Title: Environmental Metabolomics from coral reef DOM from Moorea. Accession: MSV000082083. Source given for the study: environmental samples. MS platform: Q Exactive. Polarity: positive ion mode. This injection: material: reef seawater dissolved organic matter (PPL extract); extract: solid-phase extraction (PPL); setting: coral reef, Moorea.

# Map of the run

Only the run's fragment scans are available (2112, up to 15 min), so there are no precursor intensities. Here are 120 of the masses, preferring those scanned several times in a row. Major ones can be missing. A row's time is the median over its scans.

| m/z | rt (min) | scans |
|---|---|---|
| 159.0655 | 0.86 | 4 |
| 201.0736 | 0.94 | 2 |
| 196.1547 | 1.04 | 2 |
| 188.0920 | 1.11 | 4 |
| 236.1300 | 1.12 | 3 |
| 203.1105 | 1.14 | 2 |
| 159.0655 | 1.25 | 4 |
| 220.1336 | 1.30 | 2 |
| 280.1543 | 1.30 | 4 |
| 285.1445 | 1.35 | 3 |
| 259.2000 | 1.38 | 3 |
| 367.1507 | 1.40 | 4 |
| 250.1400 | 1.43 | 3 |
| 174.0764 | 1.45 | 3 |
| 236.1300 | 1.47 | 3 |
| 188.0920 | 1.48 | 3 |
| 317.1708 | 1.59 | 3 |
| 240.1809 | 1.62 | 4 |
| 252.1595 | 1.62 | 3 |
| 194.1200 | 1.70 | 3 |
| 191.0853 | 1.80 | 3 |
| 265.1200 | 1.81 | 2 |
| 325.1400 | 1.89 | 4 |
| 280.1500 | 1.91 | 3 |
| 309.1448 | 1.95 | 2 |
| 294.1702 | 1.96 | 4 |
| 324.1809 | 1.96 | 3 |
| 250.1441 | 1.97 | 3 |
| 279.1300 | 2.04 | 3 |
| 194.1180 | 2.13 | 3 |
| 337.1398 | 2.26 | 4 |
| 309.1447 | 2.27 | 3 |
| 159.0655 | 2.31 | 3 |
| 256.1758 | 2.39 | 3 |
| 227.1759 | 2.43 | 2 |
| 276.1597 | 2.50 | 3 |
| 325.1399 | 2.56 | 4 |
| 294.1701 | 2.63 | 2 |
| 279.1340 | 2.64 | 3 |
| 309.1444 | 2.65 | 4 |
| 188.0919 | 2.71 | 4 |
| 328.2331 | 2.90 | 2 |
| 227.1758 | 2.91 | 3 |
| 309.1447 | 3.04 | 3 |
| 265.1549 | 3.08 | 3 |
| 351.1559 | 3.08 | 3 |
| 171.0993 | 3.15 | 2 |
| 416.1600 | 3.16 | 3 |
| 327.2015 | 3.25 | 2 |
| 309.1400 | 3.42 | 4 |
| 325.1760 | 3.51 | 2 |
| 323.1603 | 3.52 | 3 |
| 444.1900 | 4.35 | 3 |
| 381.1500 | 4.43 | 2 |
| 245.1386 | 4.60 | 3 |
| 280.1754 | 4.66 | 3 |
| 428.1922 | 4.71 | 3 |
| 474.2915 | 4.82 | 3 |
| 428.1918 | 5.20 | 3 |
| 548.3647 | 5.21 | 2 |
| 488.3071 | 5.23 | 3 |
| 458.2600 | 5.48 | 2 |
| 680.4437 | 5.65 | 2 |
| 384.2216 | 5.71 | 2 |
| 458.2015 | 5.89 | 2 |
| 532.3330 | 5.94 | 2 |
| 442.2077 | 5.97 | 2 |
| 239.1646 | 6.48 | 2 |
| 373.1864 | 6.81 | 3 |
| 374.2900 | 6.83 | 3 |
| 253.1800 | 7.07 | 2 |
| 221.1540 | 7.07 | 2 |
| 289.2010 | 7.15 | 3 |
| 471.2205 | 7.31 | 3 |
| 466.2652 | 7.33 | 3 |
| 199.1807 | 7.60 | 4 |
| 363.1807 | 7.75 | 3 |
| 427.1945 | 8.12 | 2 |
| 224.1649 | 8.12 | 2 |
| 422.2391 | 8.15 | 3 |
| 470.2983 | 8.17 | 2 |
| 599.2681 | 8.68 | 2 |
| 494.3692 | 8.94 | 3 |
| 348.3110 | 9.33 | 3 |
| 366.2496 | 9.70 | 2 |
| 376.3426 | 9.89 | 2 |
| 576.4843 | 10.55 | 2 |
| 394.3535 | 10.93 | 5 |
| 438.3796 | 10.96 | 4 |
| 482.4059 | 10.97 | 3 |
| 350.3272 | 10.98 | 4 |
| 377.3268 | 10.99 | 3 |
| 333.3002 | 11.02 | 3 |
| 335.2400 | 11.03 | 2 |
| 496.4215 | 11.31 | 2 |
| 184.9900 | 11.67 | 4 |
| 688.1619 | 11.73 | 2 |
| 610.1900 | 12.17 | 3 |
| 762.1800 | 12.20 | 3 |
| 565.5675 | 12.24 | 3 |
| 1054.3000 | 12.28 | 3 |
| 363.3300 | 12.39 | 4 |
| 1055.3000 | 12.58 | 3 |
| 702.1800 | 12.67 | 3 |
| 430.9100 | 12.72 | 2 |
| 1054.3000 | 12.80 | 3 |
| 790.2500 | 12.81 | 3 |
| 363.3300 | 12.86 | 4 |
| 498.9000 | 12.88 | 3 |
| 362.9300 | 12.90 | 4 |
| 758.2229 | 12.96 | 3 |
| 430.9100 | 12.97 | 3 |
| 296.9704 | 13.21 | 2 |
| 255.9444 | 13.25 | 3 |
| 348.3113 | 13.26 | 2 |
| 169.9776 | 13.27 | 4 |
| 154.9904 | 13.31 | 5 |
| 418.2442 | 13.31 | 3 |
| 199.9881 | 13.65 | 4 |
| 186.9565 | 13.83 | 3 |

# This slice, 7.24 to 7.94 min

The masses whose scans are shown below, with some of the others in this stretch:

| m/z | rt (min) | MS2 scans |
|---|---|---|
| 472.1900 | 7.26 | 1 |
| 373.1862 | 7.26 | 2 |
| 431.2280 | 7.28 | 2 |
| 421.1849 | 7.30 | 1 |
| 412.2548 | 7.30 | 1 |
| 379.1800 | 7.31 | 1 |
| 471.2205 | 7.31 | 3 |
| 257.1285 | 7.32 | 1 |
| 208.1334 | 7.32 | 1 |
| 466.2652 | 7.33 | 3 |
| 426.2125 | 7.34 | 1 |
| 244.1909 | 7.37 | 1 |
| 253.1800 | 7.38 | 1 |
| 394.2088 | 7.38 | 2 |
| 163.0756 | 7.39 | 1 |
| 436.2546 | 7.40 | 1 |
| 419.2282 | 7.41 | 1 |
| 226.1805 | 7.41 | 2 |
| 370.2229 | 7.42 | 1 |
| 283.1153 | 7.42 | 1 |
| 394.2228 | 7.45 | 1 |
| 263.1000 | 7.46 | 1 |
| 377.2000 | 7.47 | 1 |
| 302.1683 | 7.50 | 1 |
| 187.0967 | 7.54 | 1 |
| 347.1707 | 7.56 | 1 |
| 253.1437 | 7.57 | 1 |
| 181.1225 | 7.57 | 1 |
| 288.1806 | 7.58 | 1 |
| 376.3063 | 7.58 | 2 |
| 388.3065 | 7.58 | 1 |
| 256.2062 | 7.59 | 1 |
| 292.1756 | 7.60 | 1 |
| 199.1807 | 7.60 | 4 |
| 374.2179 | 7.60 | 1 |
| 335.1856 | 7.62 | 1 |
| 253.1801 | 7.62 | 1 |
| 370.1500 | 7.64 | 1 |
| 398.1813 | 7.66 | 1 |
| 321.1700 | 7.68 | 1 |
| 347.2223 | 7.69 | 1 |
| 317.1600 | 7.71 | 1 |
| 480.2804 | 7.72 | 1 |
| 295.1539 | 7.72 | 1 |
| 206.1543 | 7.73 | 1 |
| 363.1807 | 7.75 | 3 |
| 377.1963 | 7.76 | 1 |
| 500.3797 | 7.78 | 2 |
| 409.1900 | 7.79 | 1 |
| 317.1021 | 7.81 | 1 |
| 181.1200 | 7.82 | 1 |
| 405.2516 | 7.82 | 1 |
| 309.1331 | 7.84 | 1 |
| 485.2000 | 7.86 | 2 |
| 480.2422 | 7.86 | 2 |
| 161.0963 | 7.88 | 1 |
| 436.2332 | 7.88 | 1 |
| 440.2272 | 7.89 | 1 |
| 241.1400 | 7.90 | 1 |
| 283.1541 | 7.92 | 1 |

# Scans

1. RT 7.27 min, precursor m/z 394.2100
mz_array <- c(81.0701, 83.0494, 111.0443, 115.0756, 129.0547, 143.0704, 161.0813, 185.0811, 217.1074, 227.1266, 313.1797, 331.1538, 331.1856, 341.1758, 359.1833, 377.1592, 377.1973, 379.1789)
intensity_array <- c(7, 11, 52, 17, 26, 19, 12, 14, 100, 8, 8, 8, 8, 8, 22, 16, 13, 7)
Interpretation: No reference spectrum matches. No confident formula. Small ions: 161.0813 C7H13O4+, 143.0704 C7H11O3+, 129.0547 C6H9O3+, 115.0756 C6H11O2+, 111.0443 C6H7O2+, 83.0494 C5H7O+, 81.0701 C6H9+.

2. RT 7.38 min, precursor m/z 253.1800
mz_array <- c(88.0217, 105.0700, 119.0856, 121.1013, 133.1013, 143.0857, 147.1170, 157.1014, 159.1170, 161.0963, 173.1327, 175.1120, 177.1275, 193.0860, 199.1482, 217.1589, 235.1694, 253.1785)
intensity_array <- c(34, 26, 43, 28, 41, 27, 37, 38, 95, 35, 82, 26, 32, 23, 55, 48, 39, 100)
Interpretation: Formula C15H24O3, ion [M+H]+. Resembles ilicic acid (C=C(C(=O)O)C1CCC2(C)CCCC(C)(O)C2C1) but not peak for peak; possibly an isomer. The isomer 7-methylidene-10-oxo-4-propan-2-ylundec-5-enoic acid (C=C(C=CC(CCC(=O)O)C(C)C)CCC(C)=O) fits about as well.
Peak assignments: m/z 105.0700 C8H9+ (loss of C7H16O3); m/z 119.0856 C9H11+ (loss of C6H14O3); m/z 121.1013 C9H13+ (loss of C6H12O3); m/z 133.1013 C10H13+ (loss of C5H12O3); m/z 147.1170 C11H15+ (loss of C4H10O3); m/z 157.1014 C12H13+; m/z 159.1170 C12H15+; m/z 173.1327 C13H17+; m/z 177.1275 C12H17O+ (loss of C3H8O2); m/z 199.1482 C15H19+ (loss of 3 H2O); m/z 217.1589 C15H21O+ (loss of 2 H2O); m/z 235.1694 C15H23O2+ (loss of H2O); m/z 253.1785 C15H25O3+ (precursor)

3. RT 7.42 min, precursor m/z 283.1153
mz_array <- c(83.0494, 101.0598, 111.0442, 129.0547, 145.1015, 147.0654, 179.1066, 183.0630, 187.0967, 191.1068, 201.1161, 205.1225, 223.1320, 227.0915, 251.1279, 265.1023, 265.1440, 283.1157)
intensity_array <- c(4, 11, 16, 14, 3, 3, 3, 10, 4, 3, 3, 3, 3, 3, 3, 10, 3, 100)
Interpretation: Ion formula C12H20NaO6+; adduct and structure open. This ion alone may not settle the call.
Peak assignments: m/z 83.0494 C5H7O+; m/z 101.0598 C5H9O2+ (loss of C7H11NaO4); m/z 111.0442 C6H7O2+ (loss of C6H13NaO4); m/z 129.0547 C6H9O3+ (loss of C6H11NaO3); m/z 145.1015 C11H13+; m/z 147.0654 C6H11O4+ (loss of C6H9NaO2); m/z 179.1066 C11H15O2+; m/z 183.0630 C7H12NaO4+ (loss of C5H8O2); m/z 187.0967 C9H15O4+ (loss of C3H5NaO2); m/z 191.1068 C12H15O2+; m/z 227.0915 C11H15O5+; m/z 283.1157 C12H20NaO6+ (precursor)

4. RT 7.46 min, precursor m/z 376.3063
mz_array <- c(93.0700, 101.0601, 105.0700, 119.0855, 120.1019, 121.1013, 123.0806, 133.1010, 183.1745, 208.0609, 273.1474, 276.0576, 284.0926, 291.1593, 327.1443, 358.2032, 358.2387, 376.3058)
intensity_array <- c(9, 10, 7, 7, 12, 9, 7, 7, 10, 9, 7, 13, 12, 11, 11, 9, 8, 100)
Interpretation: Tentative composition C20H42NO5+. This ion alone may not settle the call.

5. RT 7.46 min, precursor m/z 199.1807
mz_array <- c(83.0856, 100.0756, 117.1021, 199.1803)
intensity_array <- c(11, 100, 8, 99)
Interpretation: Likely formula C11H22N2O ([M+H]+, ion C11H23N2O+).
Structure candidates for C11H22N2O [M+H]+, most likely first: 0.07 O=CNCCCCNC1CCCCC1 (in silico); 0.05 5-(cyclohexylamino)pentanamide, NC(=O)CCCCNC1CCCCC1; 0.04 N-[3-(cyclohexylamino)propyl]acetamide, CC(=O)NCCCNC1CCCCC1 (in silico); 0.84 not listed
Peak assignments: m/z 83.0856 C6H11+ (loss of C5H12N2O); m/z 100.0756 C5H10NO+ (loss of C6H13N); m/z 117.1021 C5H13N2O+ (loss of C6H10); m/z 199.1803 C11H23N2O+ (precursor)

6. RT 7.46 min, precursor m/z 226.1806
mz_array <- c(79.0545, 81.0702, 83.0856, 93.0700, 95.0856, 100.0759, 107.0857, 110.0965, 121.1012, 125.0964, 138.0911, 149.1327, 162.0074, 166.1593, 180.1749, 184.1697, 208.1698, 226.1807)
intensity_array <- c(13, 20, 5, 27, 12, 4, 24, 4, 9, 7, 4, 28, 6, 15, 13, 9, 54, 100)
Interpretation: Ion formula C13H24NO2+; adduct and structure open.
Peak assignments: m/z 79.0545 C6H7+ (loss of C7H17NO2); m/z 81.0702 C6H9+ (loss of C7H15NO2); m/z 83.0856 C6H11+ (loss of C7H13NO2); m/z 93.0700 C7H9+ (loss of C6H15NO2); m/z 95.0856 C7H11+ (loss of C6H13NO2); m/z 100.0759 C5H10NO+ (loss of C8H14O); m/z 107.0857 C8H11+ (loss of C5H13NO2); m/z 110.0965 C7H12N+ (loss of C6H12O2); m/z 121.1012 C9H13+ (loss of C4H11NO2); m/z 125.0964 C8H13O+ (loss of C5H11NO); m/z 138.0911 C8H12NO+ (loss of C5H12O); m/z 149.1327 C11H17+ (loss of C2H7NO2); m/z 166.1593 C11H20N+ (loss of C2H4O2); m/z 180.1749 C12H22N+ (loss of CH2O2); m/z 184.1697 C11H22NO+ (loss of C2H2O); m/z 208.1698 C13H22NO+ (loss of H2O); m/z 226.1807 C13H24NO2+ (precursor)

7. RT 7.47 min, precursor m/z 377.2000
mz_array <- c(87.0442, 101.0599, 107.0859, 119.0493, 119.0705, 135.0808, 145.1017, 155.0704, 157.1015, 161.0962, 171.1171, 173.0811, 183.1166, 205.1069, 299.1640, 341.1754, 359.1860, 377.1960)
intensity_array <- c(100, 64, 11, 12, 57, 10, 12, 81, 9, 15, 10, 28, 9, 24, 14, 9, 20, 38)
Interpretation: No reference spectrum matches. Ranked ion formulas (unconfirmed): C20H30N2O3P+, score 0.27. Small ions: 173.0811 C8H13O4+, 171.1171 C13H15+, 157.1015 C12H13+, 155.0704 C8H11O3+, 145.1017 C11H13+, 135.0808 C9H11O+, 119.0705 C5H11O3+, 107.0859 C8H11+, 101.0599 C5H9O2+, 87.0442 C4H7O2+.

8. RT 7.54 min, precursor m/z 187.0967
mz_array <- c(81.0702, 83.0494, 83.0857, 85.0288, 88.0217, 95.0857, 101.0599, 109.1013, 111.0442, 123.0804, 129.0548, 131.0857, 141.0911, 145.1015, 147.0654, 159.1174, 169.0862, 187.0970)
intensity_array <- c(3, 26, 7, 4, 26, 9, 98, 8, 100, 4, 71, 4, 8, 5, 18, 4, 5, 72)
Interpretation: Ion formula C9H15O4+; adduct and structure open.
Peak assignments: m/z 83.0494 C5H7O+ (loss of C4H8O3); m/z 83.0857 C6H11+ (loss of C3H4O4); m/z 95.0857 C7H11+ (loss of C2H4O4); m/z 101.0599 C5H9O2+ (loss of C4H6O2); m/z 109.1013 C8H13+ (loss of CH2O4); m/z 111.0442 C6H7O2+ (loss of C3H8O2); m/z 123.0804 C8H11O+ (loss of CH2O2 + H2O); m/z 129.0548 C6H9O3+ (loss of C3H6O); m/z 141.0911 C8H13O2+ (loss of CH2O2); m/z 147.0654 C6H11O4+ (loss of C3H4); m/z 169.0862 C9H13O3+ (loss of H2O); m/z 187.0970 C9H15O4+ (precursor)

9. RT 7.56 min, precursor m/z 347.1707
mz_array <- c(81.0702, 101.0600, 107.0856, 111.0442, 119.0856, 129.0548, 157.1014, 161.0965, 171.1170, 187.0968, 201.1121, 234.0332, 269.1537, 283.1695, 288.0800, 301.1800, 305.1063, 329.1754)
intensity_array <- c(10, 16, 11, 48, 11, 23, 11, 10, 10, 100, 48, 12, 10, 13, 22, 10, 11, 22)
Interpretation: Likely formula C16H26O8 ([M+H]+, ion C16H27O8+).
Peak assignments: m/z 81.0702 C6H9+; m/z 101.0600 C5H9O2+; m/z 107.0856 C8H11+; m/z 111.0442 C6H7O2+; m/z 119.0856 C9H11+; m/z 129.0548 C6H9O3+; m/z 157.1014 C12H13+; m/z 161.0965 C11H13O+; m/z 171.1170 C13H15+; m/z 187.0968 C9H15O4+ (loss of C7H12O4); m/z 201.1121 C10H17O4+ (loss of C6H10O4)

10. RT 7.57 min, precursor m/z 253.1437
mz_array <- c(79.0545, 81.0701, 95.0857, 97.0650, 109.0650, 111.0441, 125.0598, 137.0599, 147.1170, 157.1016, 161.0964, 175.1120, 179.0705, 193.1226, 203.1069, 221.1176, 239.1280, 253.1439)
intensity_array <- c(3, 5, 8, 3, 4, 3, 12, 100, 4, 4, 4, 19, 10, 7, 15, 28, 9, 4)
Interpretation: Ion formula C14H21O4+; adduct and structure open.
Peak assignments: m/z 81.0701 C6H9+ (loss of C8H12O4); m/z 95.0857 C7H11+ (loss of C7H10O4); m/z 109.0650 C7H9O+ (loss of C7H12O3); m/z 125.0598 C7H9O2+ (loss of C7H12O2); m/z 137.0599 C8H9O2+ (loss of C6H12O2); m/z 147.1170 C11H15+ (loss of C3H6O4); m/z 175.1120 C12H15O+ (loss of C2H6O3); m/z 179.0705 C10H11O3+ (loss of C4H10O); m/z 193.1226 C12H17O2+ (loss of C2H4O2); m/z 203.1069 C13H15O2+; m/z 221.1176 C13H17O3+ (loss of CH4O); m/z 239.1280 C13H19O4+ (loss of CH2); m/z 253.1439 C14H21O4+ (precursor)

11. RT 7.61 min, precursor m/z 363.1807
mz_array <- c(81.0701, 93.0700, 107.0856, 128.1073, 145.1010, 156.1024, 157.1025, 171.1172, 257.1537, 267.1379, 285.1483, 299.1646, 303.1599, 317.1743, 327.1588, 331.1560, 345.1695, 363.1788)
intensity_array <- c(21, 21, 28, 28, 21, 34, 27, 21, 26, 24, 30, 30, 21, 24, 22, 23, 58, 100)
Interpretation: Likely formula C20H26O6 ([M+H]+, ion C20H27O6+).
Peak assignments: m/z 81.0701 C6H9+; m/z 93.0700 C7H9+; m/z 107.0856 C8H11+; m/z 145.1010 C11H13+; m/z 171.1172 C13H15+ (loss of C7H12O6); m/z 257.1537 C17H21O2+ (loss of C3H6O4); m/z 267.1379 C18H19O2+; m/z 285.1483 C18H21O3+ (loss of C2H6O3); m/z 299.1646 C19H23O3+ (loss of CH2O2 + H2O); m/z 303.1599 C18H23O4+ (loss of C2H4O2); m/z 317.1743 C19H25O4+ (loss of CH2O2); m/z 327.1588 C20H23O4+ (loss of 2 H2O); m/z 345.1695 C20H25O5+ (loss of H2O); m/z 363.1788 C20H27O6+ (precursor)

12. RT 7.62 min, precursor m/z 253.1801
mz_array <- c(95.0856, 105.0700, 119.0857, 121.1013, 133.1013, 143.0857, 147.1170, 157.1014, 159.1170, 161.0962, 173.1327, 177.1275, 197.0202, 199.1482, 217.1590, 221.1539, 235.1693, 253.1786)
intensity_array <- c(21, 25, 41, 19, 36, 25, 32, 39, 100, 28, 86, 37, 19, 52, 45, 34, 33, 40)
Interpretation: Ion formula C15H25O3+; adduct and structure open.
Peak assignments: m/z 95.0856 C7H11+ (loss of C8H14O3); m/z 105.0700 C8H9+ (loss of C7H16O3); m/z 119.0857 C9H11+ (loss of C6H14O3); m/z 121.1013 C9H13+ (loss of C6H12O3); m/z 133.1013 C10H13+ (loss of C5H12O3); m/z 147.1170 C11H15+ (loss of C4H10O3); m/z 157.1014 C12H13+; m/z 159.1170 C12H15+; m/z 173.1327 C13H17+; m/z 177.1275 C12H17O+ (loss of C3H8O2); m/z 199.1482 C15H19+ (loss of 3 H2O); m/z 217.1590 C15H21O+ (loss of 2 H2O); m/z 221.1539 C14H21O2+ (loss of CH4O); m/z 235.1693 C15H23O2+ (loss of H2O); m/z 253.1786 C15H25O3+ (precursor)

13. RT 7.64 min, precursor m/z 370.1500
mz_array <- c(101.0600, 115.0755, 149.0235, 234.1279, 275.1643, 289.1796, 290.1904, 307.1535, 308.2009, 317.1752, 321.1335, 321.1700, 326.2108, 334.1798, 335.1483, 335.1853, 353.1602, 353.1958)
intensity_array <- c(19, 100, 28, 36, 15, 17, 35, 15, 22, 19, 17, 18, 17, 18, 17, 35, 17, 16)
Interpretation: Tentative composition C17H24NO8+. This spectrum alone may not be enough to confirm it.

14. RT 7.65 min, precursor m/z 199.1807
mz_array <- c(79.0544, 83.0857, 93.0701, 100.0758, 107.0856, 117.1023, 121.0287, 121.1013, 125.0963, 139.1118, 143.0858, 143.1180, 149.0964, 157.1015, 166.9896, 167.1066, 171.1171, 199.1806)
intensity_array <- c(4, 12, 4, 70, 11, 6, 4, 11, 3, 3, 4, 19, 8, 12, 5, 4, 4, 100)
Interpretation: Likely formula C11H22N2O ([M+H]+, ion C11H23N2O+).
Peak assignments: m/z 79.0544 C6H7+; m/z 83.0857 C6H11+ (loss of C5H12N2O); m/z 93.0701 C7H9+; m/z 100.0758 C5H10NO+ (loss of C6H13N); m/z 107.0856 C8H11+; m/z 117.1023 C5H13N2O+ (loss of C6H10); m/z 121.1013 C9H13+; m/z 125.0963 C8H13O+ (loss of C3H10N2); m/z 139.1118 C9H15O+ (loss of C2H8N2); m/z 143.1180 C7H15N2O+ (loss of C4H8); m/z 199.1806 C11H23N2O+ (precursor)

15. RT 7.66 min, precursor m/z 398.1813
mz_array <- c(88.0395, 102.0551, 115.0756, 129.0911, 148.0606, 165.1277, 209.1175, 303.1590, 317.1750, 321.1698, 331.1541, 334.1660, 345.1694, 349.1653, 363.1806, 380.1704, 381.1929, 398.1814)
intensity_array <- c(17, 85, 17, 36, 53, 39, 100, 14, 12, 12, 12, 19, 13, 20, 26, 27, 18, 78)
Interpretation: Tentative composition C19H28NO8+.
Peak assignments: m/z 88.0395 C3H6NO2+; m/z 102.0551 C4H8NO2+; m/z 115.0756 C6H11O2+; m/z 129.0911 C7H13O2+; m/z 148.0606 C5H10NO4+; m/z 165.1277 C11H17O+; m/z 209.1175 C12H17O3+ (loss of C7H11NO5); m/z 303.1590 C18H23O4+ (loss of CH5NO4); m/z 321.1698 C18H25O5+ (loss of CH3NO3); m/z 334.1660 C18H24NO5+ (loss of CH2O2 + H2O); m/z 380.1704 C19H26NO7+ (loss of H2O); m/z 398.1814 C19H28NO8+ (precursor)

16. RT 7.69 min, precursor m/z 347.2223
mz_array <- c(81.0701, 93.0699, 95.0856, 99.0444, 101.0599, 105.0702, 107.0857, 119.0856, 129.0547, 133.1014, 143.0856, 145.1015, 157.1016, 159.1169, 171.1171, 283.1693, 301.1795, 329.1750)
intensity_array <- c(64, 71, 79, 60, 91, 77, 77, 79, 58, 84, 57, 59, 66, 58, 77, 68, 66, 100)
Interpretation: Likely formula C21H30O4 ([M+H]+, ion C21H31O4+).
Peak assignments: m/z 81.0701 C6H9+; m/z 93.0699 C7H9+; m/z 95.0856 C7H11+; m/z 99.0444 C5H7O2+; m/z 101.0599 C5H9O2+; m/z 105.0702 C8H9+; m/z 107.0857 C8H11+; m/z 119.0856 C9H11+; m/z 129.0547 C6H9O3+; m/z 133.1014 C10H13+; m/z 143.0856 C11H11+; m/z 145.1015 C11H13+; m/z 157.1016 C12H13+ (loss of C9H18O4); m/z 159.1169 C12H15+ (loss of C9H16O4); m/z 171.1171 C13H15+ (loss of C8H16O4); m/z 283.1693 C19H23O2+; m/z 301.1795 C19H25O3+ (loss of C2H6O)

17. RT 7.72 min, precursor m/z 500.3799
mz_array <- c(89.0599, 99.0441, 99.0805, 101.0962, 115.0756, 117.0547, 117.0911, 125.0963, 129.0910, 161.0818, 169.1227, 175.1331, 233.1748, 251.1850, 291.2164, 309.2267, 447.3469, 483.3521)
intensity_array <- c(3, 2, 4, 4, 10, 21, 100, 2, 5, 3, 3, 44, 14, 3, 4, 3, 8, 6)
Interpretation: Likely PPG (8), CC(O)COC(C)COC(C)COC(C)COC(C)COC(C)COC(C)COC(C)CO (C24H50O9, [M+NH4]+).
Structure candidates for C24H50O9 [M+NH4]+, most likely first: 0.75 PPG (8), CC(O)COC(C)COC(C)COC(C)COC(C)COC(C)COC(C)COC(C)CO; 0.05 OCCCOCCCOCCCOCCCOCCCOCCCOCCCOCCCO; 0.04 CC(O)COC(C)COC(C)COC(C)COCC(C)OCC(C)OCC(C)OCC(C)O; 0.16 not listed
Peak assignments: m/z 99.0805 C6H11O+; m/z 115.0756 C6H11O2+; m/z 117.0547 C5H9O3+; m/z 117.0911 C6H13O2+; m/z 129.0910 C7H13O2+; m/z 175.1331 C9H19O3+; m/z 233.1748 C12H25O4+; m/z 483.3521 C24H51O9+ (loss of NH3)

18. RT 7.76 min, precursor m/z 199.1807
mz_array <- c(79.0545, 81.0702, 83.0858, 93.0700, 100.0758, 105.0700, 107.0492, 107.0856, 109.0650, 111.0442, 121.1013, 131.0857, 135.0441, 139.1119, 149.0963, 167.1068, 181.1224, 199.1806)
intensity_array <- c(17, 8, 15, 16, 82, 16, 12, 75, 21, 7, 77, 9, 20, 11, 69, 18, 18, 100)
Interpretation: Likely formula C11H22N2O ([M+H]+, ion C11H23N2O+).
Peak assignments: m/z 79.0545 C6H7+; m/z 81.0702 C6H9+ (loss of C5H14N2O); m/z 83.0858 C6H11+ (loss of C5H12N2O); m/z 93.0700 C7H9+; m/z 100.0758 C5H10NO+ (loss of C6H13N); m/z 105.0700 C8H9+; m/z 107.0492 C7H7O+; m/z 107.0856 C8H11+; m/z 109.0650 C7H9O+; m/z 121.1013 C9H13+; m/z 139.1119 C9H15O+ (loss of C2H8N2); m/z 199.1806 C11H23N2O+ (precursor)

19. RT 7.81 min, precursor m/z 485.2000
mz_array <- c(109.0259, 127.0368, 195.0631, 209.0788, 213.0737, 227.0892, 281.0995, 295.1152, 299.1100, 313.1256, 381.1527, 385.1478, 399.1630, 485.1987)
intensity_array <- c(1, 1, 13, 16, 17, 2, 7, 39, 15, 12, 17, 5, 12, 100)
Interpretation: Likely formula C21H34O11 ([M+Na]+, ion C21H34NaO11+).
Structure candidates for C21H34O11 [M+Na]+, most likely first: 0.23 COC(=O)CC(C)OC(=O)CC(C)OC(=O)CC(C)OC(=O)CC(C)OC(=O)CC(C)O (in silico); 0.77 not listed
Peak assignments: m/z 195.0631 C8H12NaO4+; m/z 209.0788 C9H14NaO4+; m/z 213.0737 C8H14NaO5+; m/z 227.0892 C9H16NaO5+; m/z 281.0995 C12H18NaO6+; m/z 295.1152 C13H20NaO6+ (loss of C8H14O5); m/z 299.1100 C12H20NaO7+ (loss of C9H14O4); m/z 313.1256 C13H22NaO7+ (loss of C8H12O4); m/z 381.1527 C17H26NaO8+ (loss of C4H8O3); m/z 385.1478 C16H26NaO9+ (loss of C5H8O2); m/z 399.1630 C17H28NaO9+ (loss of C4H6O2); m/z 485.1987 C21H34NaO11+ (precursor)

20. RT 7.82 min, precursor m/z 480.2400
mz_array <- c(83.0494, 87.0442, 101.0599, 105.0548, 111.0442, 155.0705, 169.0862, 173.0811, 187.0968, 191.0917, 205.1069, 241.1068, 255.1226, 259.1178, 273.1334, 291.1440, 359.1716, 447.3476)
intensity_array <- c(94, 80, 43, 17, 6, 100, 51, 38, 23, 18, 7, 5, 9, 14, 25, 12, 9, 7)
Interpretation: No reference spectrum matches. Ranked ion formulas (unconfirmed): C28H34NO6+, score 0.13; C23H39NNaO6S+, score 0.10. Small ions: 173.0811 C8H13O4+, 169.0862 C9H13O3+, 155.0705 C8H11O3+, 111.0442 C6H7O2+, 105.0548 C4H9O3+, 101.0599 C5H9O2+, 87.0442 C4H7O2+, 83.0494 C5H7O+.

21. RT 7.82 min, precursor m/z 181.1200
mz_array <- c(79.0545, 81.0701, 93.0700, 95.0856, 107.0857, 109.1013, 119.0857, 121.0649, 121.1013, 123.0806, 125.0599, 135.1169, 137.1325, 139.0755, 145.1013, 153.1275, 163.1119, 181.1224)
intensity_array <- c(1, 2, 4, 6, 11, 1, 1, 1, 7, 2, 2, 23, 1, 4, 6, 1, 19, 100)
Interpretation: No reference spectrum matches. No confident formula. Small ions: 123.0806 C8H11O+, 121.0649 C8H9O+, 107.0857 C8H11+.

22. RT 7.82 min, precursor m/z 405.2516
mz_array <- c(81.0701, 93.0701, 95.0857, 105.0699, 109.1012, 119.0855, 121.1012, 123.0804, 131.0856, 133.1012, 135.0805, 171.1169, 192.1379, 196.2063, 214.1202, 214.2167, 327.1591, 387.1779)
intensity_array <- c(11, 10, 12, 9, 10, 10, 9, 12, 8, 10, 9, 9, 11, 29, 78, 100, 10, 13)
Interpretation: Tentative composition C24H34N2NaO2+.
Peak assignments: m/z 81.0701 C6H9+; m/z 93.0701 C7H9+; m/z 95.0857 C7H11+; m/z 105.0699 C8H9+; m/z 109.1012 C8H13+; m/z 119.0855 C9H11+; m/z 121.1012 C9H13+; m/z 123.0804 C8H11O+; m/z 131.0856 C10H11+; m/z 133.1012 C10H13+; m/z 135.0805 C9H11O+; m/z 171.1169 C13H15+; m/z 192.1379 C12H18NO+; m/z 196.2063 C13H26N+; m/z 214.1202 C12H17NNaO+ (loss of C12H17NO); m/z 214.2167 C13H28NO+ (loss of C11H6NNaO)

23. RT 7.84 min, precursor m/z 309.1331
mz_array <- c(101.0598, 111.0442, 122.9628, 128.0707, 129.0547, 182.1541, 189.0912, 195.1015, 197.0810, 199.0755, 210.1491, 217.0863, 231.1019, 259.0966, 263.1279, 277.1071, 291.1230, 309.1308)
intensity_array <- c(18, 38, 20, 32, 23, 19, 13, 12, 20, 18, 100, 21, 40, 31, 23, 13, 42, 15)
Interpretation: Tentative composition C16H21O6+. A better scan would help confirm this.
Structure candidates for C16H20O6 [M+H]+, most likely first: 0.08 COC1=C(OC)C(=O)C(CC=C(C)CCC(=O)O)=C(C)C1=O; 0.06 COC1=C(OC)C(=O)C(CCC2(C)CCC(=O)O2)=C(C)C1=O; 0.04 COCC12C(=O)C(OC)=CC(=O)C1CC=C(C)C2CC(=O)O; 0.82 not listed
Peak assignments: m/z 101.0598 C5H9O2+; m/z 111.0442 C6H7O2+ (loss of C10H14O4); m/z 129.0547 C6H9O3+ (loss of C10H12O3); m/z 189.0912 C12H13O2+ (loss of C4H8O4); m/z 195.1015 C11H15O3+ (loss of C5H6O3); m/z 197.0810 C10H13O4+ (loss of C6H8O2); m/z 199.0755 C13H11O2+; m/z 217.0863 C13H13O3+ (loss of C3H8O3); m/z 231.1019 C14H15O3+ (loss of C2H6O3); m/z 259.0966 C15H15O4+; m/z 263.1279 C15H19O4+ (loss of CH2O2); m/z 277.1071 C15H17O5+ (loss of CH4O); m/z 291.1230 C16H19O5+ (loss of H2O); m/z 309.1308 C16H21O6+ (precursor)

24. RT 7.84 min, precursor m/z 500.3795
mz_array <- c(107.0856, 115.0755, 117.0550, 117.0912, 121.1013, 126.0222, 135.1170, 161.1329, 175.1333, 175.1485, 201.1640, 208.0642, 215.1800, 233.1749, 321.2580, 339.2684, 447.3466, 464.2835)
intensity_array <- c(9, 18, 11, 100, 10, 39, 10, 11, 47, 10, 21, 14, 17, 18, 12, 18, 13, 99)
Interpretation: [M+NH4]+ of C24H50O9; probably PPG (8), CC(O)COC(C)COC(C)COC(C)COC(C)COC(C)COC(C)COC(C)CO or a near isomer.
Structure candidates for C24H50O9 [M+NH4]+, most likely first: 0.20 PPG (8), CC(O)COC(C)COC(C)COC(C)COC(C)COC(C)COC(C)COC(C)CO; 0.80 not listed
Peak assignments: m/z 107.0856 C8H11+; m/z 115.0755 C6H11O2+; m/z 117.0550 C5H9O3+; m/z 117.0912 C6H13O2+; m/z 121.1013 C9H13+; m/z 135.1170 C10H15+; m/z 161.1329 C12H17+; m/z 175.1333 C9H19O3+; m/z 175.1485 C13H19+; m/z 201.1640 C15H21+; m/z 215.1800 C16H23+; m/z 233.1749 C12H25O4+

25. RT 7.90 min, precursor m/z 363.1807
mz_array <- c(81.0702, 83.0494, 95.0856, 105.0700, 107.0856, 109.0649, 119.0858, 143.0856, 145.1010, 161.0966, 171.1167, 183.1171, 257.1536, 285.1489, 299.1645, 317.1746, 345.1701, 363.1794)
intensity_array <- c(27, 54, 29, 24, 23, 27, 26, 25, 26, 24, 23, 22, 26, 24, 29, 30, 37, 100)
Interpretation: Likely formula C20H26O6 ([M+H]+, ion C20H27O6+).
Peak assignments: m/z 81.0702 C6H9+; m/z 83.0494 C5H7O+; m/z 95.0856 C7H11+; m/z 105.0700 C8H9+; m/z 107.0856 C8H11+; m/z 109.0649 C7H9O+; m/z 119.0858 C9H11+; m/z 143.0856 C11H11+; m/z 145.1010 C11H13+; m/z 161.0966 C11H13O+; m/z 171.1167 C13H15+ (loss of C7H12O6); m/z 183.1171 C14H15+ (loss of C6H12O6); m/z 257.1536 C17H21O2+ (loss of C3H6O4); m/z 285.1489 C18H21O3+ (loss of C2H6O3); m/z 299.1645 C19H23O3+ (loss of CH2O2 + H2O); m/z 317.1746 C19H25O4+ (loss of CH2O2); m/z 345.1701 C20H25O5+ (loss of H2O); m/z 363.1794 C20H27O6+ (precursor)

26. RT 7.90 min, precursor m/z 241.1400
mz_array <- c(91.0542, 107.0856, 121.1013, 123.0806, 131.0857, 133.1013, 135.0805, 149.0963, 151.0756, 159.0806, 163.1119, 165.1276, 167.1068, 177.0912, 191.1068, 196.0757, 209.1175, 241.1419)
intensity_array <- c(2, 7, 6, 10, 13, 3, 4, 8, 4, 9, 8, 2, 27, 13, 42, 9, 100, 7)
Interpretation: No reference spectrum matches. No confident formula.

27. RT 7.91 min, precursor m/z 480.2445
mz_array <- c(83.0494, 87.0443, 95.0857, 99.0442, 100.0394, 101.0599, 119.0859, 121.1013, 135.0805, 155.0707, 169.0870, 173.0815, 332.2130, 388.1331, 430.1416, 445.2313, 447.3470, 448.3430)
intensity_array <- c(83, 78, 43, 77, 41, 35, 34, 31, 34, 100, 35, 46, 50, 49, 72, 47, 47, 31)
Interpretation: Ion formula C21H38NO11+; adduct and structure open. A better scan would help confirm this.
Peak assignments: m/z 83.0494 C5H7O+; m/z 87.0443 C4H7O2+; m/z 95.0857 C7H11+; m/z 99.0442 C5H7O2+; m/z 101.0599 C5H9O2+; m/z 119.0859 C9H11+; m/z 121.1013 C9H13+; m/z 135.0805 C9H11O+; m/z 155.0707 C8H11O3+; m/z 169.0870 C9H13O3+; m/z 173.0815 C8H13O4+; m/z 445.2313 C21H35NO9+•

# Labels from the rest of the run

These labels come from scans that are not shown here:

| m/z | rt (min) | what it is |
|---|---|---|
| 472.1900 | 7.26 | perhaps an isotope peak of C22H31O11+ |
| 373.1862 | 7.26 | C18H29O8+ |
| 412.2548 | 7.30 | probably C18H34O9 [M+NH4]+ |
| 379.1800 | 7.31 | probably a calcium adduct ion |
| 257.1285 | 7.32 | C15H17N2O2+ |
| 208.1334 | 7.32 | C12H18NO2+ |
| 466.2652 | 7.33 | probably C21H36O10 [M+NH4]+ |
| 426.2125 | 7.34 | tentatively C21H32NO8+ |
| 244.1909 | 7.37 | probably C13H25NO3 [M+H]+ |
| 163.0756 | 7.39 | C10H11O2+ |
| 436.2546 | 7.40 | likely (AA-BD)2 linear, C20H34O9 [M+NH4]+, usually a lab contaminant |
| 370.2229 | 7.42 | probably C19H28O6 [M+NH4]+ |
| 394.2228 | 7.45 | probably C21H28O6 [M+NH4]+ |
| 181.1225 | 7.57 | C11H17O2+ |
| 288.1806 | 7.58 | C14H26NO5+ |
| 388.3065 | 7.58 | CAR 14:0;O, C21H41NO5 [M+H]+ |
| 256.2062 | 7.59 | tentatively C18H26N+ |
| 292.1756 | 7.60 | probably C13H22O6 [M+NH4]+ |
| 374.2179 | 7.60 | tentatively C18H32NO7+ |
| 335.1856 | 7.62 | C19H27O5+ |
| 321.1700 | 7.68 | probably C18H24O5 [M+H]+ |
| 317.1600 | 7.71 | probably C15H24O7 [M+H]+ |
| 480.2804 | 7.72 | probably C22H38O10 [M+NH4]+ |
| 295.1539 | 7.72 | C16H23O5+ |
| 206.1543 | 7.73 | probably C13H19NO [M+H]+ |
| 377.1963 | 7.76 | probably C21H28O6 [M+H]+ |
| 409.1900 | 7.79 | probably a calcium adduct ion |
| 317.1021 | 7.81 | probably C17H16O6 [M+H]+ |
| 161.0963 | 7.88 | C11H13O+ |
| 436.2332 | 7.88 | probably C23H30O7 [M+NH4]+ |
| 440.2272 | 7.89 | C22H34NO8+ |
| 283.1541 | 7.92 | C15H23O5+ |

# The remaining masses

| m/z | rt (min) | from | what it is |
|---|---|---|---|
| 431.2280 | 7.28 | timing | probably [M+H-H2O]+ of the molecule that gives 466.2652 (C21H36O10) |
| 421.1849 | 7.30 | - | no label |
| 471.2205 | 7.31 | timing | probably [M+Na]+ of the molecule that gives 466.2652 (C21H36O10) |
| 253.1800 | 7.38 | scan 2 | tentatively ilicic acid or an isomer, C15H24O3 [M+H]+ |
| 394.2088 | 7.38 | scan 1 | no label |
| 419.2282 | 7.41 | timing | probably [M+H]+ of the molecule that gives 436.2546 (likely (AA-BD)2 linear), usually a lab contaminant |
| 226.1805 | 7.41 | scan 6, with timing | probably [M+H-H2O]+ of the molecule that gives 244.1909 (C13H25NO3) |
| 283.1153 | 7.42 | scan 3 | probably C12H20NaO6+ |
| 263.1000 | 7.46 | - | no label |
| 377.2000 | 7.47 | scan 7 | no label |
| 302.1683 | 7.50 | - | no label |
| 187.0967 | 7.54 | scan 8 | C9H15O4+ |
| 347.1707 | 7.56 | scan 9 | probably C16H26O8 [M+H]+ |
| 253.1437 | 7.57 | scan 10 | C14H21O4+ |
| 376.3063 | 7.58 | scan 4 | tentatively C20H42NO5+ |
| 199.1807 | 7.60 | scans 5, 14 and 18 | probably C11H22N2O [M+H]+ |
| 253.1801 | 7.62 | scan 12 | C15H25O3+ |
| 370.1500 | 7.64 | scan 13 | tentatively C17H24NO8+ |
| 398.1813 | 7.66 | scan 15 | tentatively C19H28NO8+ |
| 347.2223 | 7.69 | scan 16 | probably C21H30O4 [M+H]+ |
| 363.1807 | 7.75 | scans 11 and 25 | probably C20H26O6 [M+H]+ |
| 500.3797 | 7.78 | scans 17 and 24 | likely PPG (8), C24H50O9 [M+NH4]+, usually a lab contaminant |
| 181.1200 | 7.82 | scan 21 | no label |
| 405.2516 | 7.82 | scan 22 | tentatively C24H34N2NaO2+ |
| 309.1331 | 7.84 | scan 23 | tentatively C16H21O6+ |
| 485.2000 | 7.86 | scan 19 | probably C21H34O11 [M+Na]+ |
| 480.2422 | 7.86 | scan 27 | probably C21H38NO11+ |
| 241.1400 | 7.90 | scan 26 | no label |

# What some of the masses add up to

- At 7.33 min, 3 masses probably come from one molecule, C21H36O10: 466.2652 [M+NH4]+, 471.2205 [M+Na]+ and 431.2280 [M+H-H2O]+.
- At 7.37 min, 2 masses probably come from one molecule, C13H25NO3: 244.1909 [M+H]+ and 226.1805 [M+H-H2O]+.
- At 7.40 min, 2 masses probably come from one molecule, likely (AA-BD)2 linear (C20H34O9), usually a lab contaminant: 436.2546 [M+NH4]+ and 419.2282 [M+H]+.